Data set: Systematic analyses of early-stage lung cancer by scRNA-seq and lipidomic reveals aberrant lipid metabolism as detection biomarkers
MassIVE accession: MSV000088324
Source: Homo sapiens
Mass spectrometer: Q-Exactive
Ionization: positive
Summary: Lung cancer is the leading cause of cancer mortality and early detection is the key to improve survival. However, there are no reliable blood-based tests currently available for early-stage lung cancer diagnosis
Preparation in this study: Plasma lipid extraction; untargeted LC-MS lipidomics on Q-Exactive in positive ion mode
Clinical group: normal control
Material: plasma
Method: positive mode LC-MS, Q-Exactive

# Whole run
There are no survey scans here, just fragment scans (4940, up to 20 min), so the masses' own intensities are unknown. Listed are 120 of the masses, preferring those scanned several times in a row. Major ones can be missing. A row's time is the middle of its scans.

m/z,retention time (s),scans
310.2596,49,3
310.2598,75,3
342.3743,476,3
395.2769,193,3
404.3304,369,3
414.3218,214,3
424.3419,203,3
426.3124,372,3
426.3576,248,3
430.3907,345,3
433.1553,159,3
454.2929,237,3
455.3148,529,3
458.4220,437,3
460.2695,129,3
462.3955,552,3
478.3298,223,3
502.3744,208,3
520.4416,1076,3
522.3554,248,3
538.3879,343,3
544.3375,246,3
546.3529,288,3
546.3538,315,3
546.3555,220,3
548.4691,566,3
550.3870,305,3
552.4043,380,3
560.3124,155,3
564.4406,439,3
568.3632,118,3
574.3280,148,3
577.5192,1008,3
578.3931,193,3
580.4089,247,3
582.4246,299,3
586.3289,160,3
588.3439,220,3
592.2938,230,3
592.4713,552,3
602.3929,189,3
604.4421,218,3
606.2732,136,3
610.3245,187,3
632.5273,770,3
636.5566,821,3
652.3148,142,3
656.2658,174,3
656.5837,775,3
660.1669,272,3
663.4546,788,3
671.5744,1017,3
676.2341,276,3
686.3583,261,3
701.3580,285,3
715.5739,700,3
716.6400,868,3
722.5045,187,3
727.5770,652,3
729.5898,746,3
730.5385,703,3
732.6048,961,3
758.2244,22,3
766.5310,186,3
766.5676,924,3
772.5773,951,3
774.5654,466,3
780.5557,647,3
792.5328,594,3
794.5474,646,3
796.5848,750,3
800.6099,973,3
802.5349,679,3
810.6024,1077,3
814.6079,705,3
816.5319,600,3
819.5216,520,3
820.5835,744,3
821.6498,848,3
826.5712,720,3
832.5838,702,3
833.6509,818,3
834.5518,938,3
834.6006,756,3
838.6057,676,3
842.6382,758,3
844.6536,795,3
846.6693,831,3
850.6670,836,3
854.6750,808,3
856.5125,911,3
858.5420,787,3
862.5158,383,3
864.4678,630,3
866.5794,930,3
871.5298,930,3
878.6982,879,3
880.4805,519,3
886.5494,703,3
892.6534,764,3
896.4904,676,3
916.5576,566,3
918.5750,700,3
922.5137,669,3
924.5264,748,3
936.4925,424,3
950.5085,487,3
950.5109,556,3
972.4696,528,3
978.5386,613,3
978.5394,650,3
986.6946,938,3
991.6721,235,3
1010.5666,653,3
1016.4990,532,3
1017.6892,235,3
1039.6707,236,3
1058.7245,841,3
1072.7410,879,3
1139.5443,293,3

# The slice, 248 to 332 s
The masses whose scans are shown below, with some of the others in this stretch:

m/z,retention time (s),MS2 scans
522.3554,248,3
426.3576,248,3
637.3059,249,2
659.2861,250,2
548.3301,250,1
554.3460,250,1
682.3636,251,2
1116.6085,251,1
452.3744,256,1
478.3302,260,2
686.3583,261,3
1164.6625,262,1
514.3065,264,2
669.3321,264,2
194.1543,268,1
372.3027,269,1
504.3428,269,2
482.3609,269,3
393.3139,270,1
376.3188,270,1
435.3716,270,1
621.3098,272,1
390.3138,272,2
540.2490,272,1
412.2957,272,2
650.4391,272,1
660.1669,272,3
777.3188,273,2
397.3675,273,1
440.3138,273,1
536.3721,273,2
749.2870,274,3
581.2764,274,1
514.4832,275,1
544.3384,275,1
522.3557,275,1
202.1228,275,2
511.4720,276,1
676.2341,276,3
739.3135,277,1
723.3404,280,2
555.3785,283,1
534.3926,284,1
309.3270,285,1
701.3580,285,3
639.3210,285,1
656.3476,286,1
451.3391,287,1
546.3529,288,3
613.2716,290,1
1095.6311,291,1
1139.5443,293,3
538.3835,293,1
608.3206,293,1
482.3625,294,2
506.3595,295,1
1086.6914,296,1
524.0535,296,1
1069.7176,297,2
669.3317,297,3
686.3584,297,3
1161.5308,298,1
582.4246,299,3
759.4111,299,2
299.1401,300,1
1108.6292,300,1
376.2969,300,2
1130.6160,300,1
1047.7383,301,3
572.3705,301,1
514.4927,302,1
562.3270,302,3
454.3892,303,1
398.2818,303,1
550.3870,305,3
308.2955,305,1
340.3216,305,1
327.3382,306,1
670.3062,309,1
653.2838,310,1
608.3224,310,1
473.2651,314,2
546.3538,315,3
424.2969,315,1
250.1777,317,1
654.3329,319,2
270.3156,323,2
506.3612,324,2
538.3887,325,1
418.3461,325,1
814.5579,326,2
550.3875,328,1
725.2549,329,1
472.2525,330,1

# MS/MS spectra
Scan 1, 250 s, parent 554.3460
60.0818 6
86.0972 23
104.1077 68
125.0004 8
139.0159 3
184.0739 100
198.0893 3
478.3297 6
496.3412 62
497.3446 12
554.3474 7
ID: Fragments: 496.3412 C24H51NO7P+, 125.0004 C2H6O4P+, 104.1077 C5H14NO+, 86.0972 C5H12N+. Ion C26H53NO9P+, likely [M]+ of C26H53NO9P; structure open.
Structure candidates for C26H53NO9P [M]+, most likely first: CCCCCCCCCCCCCCCC(=O)OCC(COP(=O)(OC)OCC[N+](C)(C)C)OC(=O)O (in silico), p=15%; something else, p=85%

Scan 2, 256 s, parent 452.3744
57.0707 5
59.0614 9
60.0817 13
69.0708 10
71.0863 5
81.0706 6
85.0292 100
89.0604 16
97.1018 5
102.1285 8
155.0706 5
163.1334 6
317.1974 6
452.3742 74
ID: The ion is C27H50NO4+. Class: Fatty Acyls.

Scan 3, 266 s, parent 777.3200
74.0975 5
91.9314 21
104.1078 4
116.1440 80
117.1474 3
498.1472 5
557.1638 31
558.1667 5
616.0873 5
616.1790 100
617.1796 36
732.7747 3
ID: Fragments with one fitting formula: 116.1440 C7H18N+, 74.0975 C4H12N+.

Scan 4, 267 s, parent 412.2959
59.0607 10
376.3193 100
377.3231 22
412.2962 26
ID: Neutral losses: HCl to 376.3193. Fragments with one fitting formula: 59.0607 C2H7N2+.

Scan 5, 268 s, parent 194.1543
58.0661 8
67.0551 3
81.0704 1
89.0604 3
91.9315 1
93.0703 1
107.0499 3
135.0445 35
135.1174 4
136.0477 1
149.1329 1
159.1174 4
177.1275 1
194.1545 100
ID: Ion C12H20NO+, likely [M+H]+ of C12H19NO; structure open.

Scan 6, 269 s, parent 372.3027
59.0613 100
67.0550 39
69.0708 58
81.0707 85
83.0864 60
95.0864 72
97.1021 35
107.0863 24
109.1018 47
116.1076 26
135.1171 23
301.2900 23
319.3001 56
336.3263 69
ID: Ranked ion formulas (unconfirmed): C23H38N3O+ 0.09. Neutral losses: HCl to 336.3263. Fragments with one fitting formula: 95.0864 C7H11+, 83.0864 C6H11+, 81.0707 C6H9+, 69.0708 C5H9+, 59.0613 C2H7N2+.

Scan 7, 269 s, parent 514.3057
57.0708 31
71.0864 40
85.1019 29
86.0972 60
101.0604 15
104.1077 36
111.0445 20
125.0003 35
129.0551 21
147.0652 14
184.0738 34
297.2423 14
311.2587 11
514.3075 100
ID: Fragments with one fitting formula: 104.1077 C5H14NO+, 86.0972 C5H12N+, 85.1019 C6H13+, 71.0864 C5H11+, 57.0708 C4H9+. Often a marker: 104.1077 (choline); isomers are possible.

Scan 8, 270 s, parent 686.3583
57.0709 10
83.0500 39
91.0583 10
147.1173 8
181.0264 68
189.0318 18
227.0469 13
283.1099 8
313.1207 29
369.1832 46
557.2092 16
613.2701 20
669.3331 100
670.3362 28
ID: Ion C34H58NO9P2+, likely [M+NH4]+ of C34H54O9P2; structure open.

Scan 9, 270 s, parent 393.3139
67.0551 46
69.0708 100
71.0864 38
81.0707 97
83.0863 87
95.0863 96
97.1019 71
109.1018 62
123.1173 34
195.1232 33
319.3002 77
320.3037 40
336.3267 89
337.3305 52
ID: Fragments with one fitting formula: 97.1019 C7H13+, 95.0863 C7H11+, 83.0863 C6H11+, 81.0707 C6H9+, 69.0708 C5H9+.

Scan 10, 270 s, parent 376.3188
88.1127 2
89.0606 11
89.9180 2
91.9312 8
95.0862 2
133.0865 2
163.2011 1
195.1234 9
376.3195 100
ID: Fragments with one fitting formula: 95.0862 C7H11+, 89.0606 C4H9O2+, 88.1127 C5H14N+. Often a marker: 89.0606 (polyethylene glycol unit); isomers are possible.

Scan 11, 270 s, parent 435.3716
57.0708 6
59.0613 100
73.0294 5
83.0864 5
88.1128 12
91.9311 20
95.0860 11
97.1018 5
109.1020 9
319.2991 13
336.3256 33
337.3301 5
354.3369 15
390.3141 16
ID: Tentative composition C24H51O6+. Possibly formed in the source. Some main peaks are unassigned, so the spectrum may be mixed.

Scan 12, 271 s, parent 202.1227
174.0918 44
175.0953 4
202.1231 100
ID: Tentatively 6-ethoxy-2,4-dimethylquinoline, CCOc1ccc2nc(C)cc(C)c2c1 (C13H15NO, [M+H]+).
Structure candidates for C13H15NO [M+H]+, most likely first: 6-ethoxy-2,4-dimethylquinoline, CCOc1ccc2nc(C)cc(C)c2c1, p=66%; something else, p=34%

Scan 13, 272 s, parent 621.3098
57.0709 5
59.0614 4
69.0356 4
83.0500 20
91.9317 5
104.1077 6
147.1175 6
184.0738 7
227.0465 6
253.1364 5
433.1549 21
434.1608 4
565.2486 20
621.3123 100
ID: Neutral losses: C4H8 to 565.2486. Fragments with one fitting formula: 104.1077 C5H14NO+, 59.0614 C2H7N2+, 57.0709 C4H9+. Often a marker: 104.1077 (choline); isomers are possible.

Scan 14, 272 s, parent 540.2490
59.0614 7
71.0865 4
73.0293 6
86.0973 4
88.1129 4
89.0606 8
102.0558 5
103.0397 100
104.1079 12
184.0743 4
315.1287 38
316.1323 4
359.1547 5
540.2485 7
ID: Peaks explained: 315.1287 C17H25Cl2O+, 103.0397 C4H7O3+. Tentative composition C25H44Cl2NO7+.

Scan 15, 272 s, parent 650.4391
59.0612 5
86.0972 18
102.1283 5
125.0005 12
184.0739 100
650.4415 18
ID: Assigned ions: 125.0005 C2H6O4P+, 86.0972 C5H12N+. Tentatively the lipid PC 25:1;O (C33H65NO9P, [M]+).

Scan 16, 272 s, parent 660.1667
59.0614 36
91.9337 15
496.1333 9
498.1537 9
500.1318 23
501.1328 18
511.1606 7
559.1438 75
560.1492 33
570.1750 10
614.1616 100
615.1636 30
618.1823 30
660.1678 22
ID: Neutral losses: CH2O2 to 614.1616. Fragments with one fitting formula: 59.0614 C2H7N2+.

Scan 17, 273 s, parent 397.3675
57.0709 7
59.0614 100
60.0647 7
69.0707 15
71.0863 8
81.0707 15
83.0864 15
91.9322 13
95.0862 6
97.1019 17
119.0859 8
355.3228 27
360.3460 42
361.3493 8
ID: Neutral losses: C3H6 to 355.3228. Fragments with one fitting formula: 97.1019 C7H13+, 83.0864 C6H11+, 81.0707 C6H9+, 69.0707 C5H9+, 59.0614 C2H7N2+.

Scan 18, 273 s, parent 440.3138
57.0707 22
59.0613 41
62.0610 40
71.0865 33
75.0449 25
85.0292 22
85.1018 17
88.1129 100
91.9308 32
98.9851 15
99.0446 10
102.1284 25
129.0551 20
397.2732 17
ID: Tentative composition C21H47NO6P+. A better scan would help confirm this.

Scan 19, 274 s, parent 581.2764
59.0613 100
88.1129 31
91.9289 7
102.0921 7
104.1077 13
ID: Fragments with one fitting formula: 104.1077 C5H14NO+, 88.1129 C5H14N+, 59.0613 C2H7N2+.

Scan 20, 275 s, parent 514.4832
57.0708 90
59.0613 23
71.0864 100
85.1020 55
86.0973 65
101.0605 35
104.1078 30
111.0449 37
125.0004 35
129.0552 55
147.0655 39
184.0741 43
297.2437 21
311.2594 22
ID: Ranked ion formulas (unconfirmed): C31H64NO4+ 0.87. Under C31H64NO4+: assigned ions: 129.0552 C6H9O3+, 85.1020 C6H13+, 71.0864 C5H11+, 57.0708 C4H9+.

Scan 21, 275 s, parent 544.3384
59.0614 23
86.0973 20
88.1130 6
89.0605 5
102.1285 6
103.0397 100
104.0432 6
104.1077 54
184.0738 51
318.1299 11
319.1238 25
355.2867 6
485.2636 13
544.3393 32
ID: [M+Na]+ of LPC 18:1, C26H52NO7P. This ion alone may not settle the call.

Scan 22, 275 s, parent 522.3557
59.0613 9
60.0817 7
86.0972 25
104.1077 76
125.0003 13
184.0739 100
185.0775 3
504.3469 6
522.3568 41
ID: Elutes with scan 21, and the two masses fit one molecule, C26H52NO7P, as [M+Na]+ there and [M+H]+ here. LPC 18:1, C26H52NO7P, [M+H]+; lysophosphatidylcholine by its class-specific fragments.

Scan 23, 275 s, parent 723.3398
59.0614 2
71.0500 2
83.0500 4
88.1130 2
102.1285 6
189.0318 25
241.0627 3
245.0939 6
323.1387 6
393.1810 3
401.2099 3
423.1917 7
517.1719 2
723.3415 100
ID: Ion C35H58NaO10P2+, likely [M+Na]+ of C35H58O10P2; structure open. This ion alone may not settle the call.

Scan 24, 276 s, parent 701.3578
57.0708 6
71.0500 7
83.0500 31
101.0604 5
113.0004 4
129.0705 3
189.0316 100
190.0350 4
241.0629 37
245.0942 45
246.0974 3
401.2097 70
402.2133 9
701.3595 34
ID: Elutes with scan 23, and the two masses fit one molecule, C35H58O10P2, as [M+Na]+ there and [M+H]+ here. That would make the ion C35H59O10P2+.
Structure candidates for C35H58O10P2 [M+H]+, most likely first: COP(=O)(OCC(CO)(CO)COP(=O)(OC)Oc1ccc(C(C)(C)C)cc1C(C)(C)C)Oc1ccc(C(C)(C)C)cc1C(C)(C)C (in silico), p=14%; something else, p=86%

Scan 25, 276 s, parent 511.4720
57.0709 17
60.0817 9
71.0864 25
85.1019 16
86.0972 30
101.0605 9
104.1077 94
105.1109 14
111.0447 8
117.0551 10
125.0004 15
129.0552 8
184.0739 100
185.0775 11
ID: Fragments with one fitting formula: 104.1077 C5H14NO+, 86.0972 C5H12N+, 85.1019 C6H13+, 71.0864 C5H11+, 57.0709 C4H9+. Often a marker: 104.1077 (choline); isomers are possible.

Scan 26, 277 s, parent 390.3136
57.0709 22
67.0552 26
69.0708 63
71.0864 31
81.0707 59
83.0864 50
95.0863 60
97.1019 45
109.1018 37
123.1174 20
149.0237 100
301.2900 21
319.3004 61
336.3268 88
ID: Fragments with one fitting formula: 97.1019 C7H13+, 95.0863 C7H11+, 83.0864 C6H11+, 81.0707 C6H9+, 69.0708 C5H9+.

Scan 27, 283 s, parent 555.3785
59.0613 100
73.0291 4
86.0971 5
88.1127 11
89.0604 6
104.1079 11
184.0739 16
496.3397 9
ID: Tentative composition C33H51N2O5+. This ion alone may not settle the call.

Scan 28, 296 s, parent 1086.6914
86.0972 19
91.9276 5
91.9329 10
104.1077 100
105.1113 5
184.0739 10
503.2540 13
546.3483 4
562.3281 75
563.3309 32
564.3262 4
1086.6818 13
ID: Fragments with one fitting formula: 104.1077 C5H14NO+, 86.0972 C5H12N+. Often a marker: 104.1077 (choline); isomers are possible.

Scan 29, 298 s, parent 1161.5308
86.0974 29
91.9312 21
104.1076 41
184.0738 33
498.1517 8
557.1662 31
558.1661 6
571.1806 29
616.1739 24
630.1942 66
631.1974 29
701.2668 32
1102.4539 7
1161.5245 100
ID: Fragments with one fitting formula: 104.1076 C5H14NO+, 86.0974 C5H12N+. Often a marker: 104.1076 (choline); isomers are possible.

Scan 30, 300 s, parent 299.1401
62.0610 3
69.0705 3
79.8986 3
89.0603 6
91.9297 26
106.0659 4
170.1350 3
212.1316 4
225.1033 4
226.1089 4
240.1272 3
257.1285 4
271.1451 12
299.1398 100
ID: Ion C17H19N2O3+, likely [M+H]+ of C17H18N2O3; structure open. A better scan would help confirm this.

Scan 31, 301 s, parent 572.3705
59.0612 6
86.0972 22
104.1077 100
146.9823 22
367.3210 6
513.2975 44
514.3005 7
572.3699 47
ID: The ion is C28H56NNaO7P+. Class: Glycerophospholipids.

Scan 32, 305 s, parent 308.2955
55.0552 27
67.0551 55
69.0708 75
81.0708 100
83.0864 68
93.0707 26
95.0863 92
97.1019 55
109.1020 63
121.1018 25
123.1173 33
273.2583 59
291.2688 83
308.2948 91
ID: The ion is C20H38NO+.

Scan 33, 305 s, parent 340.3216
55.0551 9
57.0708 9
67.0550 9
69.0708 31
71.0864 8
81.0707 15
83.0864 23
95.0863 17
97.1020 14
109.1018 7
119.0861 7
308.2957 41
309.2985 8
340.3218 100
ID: Assigned product ions: 95.0863 C7H11+, 83.0864 C6H11+, 81.0707 C6H9+, 69.0708 C5H9+. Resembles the [M+H]+ spectrum of FA 22:1 (m/z 339.3258); the precursor differs by +N -CH. Likely C21H41NO2, observed as [M+H]+. The scaffold is a hypothesis.

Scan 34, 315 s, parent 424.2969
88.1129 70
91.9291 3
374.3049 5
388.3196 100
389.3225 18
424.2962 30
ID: Neutral losses: HCl to 388.3196. Fragments with one fitting formula: 88.1129 C5H14N+.

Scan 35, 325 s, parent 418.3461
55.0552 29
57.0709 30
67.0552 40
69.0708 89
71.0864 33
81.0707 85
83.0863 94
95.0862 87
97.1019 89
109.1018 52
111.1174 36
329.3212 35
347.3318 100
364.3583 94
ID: Fragments with one fitting formula: 97.1019 C7H13+, 95.0862 C7H11+, 83.0863 C6H11+, 81.0707 C6H9+, 69.0708 C5H9+.

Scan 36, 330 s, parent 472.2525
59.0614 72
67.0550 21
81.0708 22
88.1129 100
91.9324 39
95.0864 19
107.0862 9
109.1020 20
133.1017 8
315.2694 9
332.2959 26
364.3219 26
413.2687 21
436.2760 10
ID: Fragments with one fitting formula: 109.1020 C8H13+, 88.1129 C5H14N+, 81.0708 C6H9+, 67.0550 C5H7+, 59.0614 C2H7N2+.

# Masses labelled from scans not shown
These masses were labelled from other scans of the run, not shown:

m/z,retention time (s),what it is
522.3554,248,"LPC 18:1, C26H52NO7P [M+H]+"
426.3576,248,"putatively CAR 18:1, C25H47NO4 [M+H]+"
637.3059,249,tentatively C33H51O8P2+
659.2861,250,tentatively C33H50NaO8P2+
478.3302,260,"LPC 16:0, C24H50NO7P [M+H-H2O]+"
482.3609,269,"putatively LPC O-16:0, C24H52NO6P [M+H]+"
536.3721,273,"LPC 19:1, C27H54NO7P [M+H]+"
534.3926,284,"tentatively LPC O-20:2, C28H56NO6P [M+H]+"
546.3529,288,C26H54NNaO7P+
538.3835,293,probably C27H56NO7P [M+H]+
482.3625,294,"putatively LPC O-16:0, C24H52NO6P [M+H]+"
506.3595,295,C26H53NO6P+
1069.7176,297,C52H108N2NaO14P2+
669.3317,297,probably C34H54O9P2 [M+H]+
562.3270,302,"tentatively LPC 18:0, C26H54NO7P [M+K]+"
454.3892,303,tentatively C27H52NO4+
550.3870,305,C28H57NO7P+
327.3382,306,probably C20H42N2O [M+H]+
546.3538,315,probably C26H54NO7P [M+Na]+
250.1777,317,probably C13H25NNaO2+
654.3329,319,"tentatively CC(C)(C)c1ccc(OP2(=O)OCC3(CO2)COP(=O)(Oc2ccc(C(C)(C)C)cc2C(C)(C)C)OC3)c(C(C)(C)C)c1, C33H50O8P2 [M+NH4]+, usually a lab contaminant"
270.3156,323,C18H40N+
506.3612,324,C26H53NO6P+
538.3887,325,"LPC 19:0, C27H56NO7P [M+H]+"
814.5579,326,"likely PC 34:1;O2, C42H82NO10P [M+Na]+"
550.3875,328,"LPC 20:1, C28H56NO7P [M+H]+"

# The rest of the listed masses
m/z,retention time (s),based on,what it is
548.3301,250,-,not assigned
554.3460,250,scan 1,probably C26H53NO9P [M]+
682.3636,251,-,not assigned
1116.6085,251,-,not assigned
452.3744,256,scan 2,C27H50NO4+
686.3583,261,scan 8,probably C34H54O9P2 [M+NH4]+
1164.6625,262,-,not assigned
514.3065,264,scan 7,not assigned
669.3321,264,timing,probably [M+H]+ of the molecule that gives 686.3583 (C34H54O9P2)
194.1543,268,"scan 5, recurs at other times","probably C12H19NO [M+H]+ (perhaps background, or a peak's tail)"
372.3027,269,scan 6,not assigned
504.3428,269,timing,probably [M+Na]+ of the molecule that gives 482.3609 (putatively LPC O-16:0)
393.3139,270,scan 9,not assigned
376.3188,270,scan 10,not assigned
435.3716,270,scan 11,tentatively C24H51O6+ (the spectrum may be mixed)
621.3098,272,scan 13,not assigned
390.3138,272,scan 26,not assigned
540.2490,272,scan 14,tentatively C25H44Cl2NO7+
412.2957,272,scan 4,not assigned
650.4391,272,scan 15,"tentatively PC 25:1;O, C33H65NO9P [M]+"
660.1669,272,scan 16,not assigned
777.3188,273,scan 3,not assigned
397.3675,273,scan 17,not assigned
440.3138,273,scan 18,tentatively C21H47NO6P+
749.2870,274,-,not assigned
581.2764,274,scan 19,not assigned
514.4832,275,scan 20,not assigned
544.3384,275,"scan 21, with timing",probably [M+Na]+ of the molecule that gives 522.3557 (LPC 18:1)
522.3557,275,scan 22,"LPC 18:1, C26H52NO7P [M+H]+"
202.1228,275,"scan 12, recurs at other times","tentatively 6-ethoxy-2,4-dimethylquinoline, C13H15NO [M+H]+ (perhaps background, or a peak's tail)"
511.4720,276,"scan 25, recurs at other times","not assigned (perhaps background, or a peak's tail)"
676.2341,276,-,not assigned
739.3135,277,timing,probably [M+K]+ of the molecule that gives 723.3404 (C35H58O10P2)
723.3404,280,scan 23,probably C35H58O10P2 [M+Na]+
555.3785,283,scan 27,tentatively C33H51N2O5+
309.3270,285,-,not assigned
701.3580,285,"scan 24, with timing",probably [M+H]+ of the molecule that gives 723.3404 (C35H58O10P2)
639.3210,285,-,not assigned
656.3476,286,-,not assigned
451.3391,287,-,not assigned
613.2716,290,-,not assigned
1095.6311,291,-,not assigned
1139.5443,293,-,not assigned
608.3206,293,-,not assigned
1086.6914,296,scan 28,not assigned
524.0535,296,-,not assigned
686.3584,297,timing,probably [M+NH4]+ of the molecule that gives 669.3317 (C34H54O9P2)
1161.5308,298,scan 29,not assigned
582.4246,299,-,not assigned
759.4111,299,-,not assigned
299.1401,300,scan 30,probably C17H18N2O3 [M+H]+
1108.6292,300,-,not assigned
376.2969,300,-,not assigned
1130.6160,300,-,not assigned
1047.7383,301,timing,probably [2M+H]+ of the molecule that gives 562.3270 (tentatively LPC 18:0)
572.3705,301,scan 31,C28H56NNaO7P+
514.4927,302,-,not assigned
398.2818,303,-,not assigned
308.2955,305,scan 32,C20H38NO+
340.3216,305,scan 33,probably C21H41NO2 [M+H]+
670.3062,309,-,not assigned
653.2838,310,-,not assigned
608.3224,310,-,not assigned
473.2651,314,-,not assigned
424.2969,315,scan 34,not assigned
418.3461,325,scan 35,not assigned
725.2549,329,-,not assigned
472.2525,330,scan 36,not assigned

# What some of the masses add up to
- At 261 s, 2 masses probably come from one molecule, C34H54O9P2: 686.3583 [M+NH4]+ and 669.3321 [M+H]+.
- At 269 s, 2 masses probably come from one molecule, putatively LPC O-16:0 (C24H52NO6P): 482.3609 [M+H]+ and 504.3428 [M+Na]+.
- At 275 s, 2 masses probably come from one molecule, LPC 18:1 (C26H52NO7P): 522.3557 [M+H]+ and 544.3384 [M+Na]+.
- At 280 s, 3 masses probably come from one molecule, C35H58O10P2: 723.3404 [M+Na]+, 701.3580 [M+H]+ and 739.3135 [M+K]+.
- At 297 s, 2 masses probably come from one molecule, C34H54O9P2: 669.3317 [M+H]+ and 686.3584 [M+NH4]+.
- At 302 s, 2 masses probably come from one molecule, tentatively LPC 18:0 (C26H54NO7P): 562.3270 [M+K]+ and 1047.7383 [2M+H]+.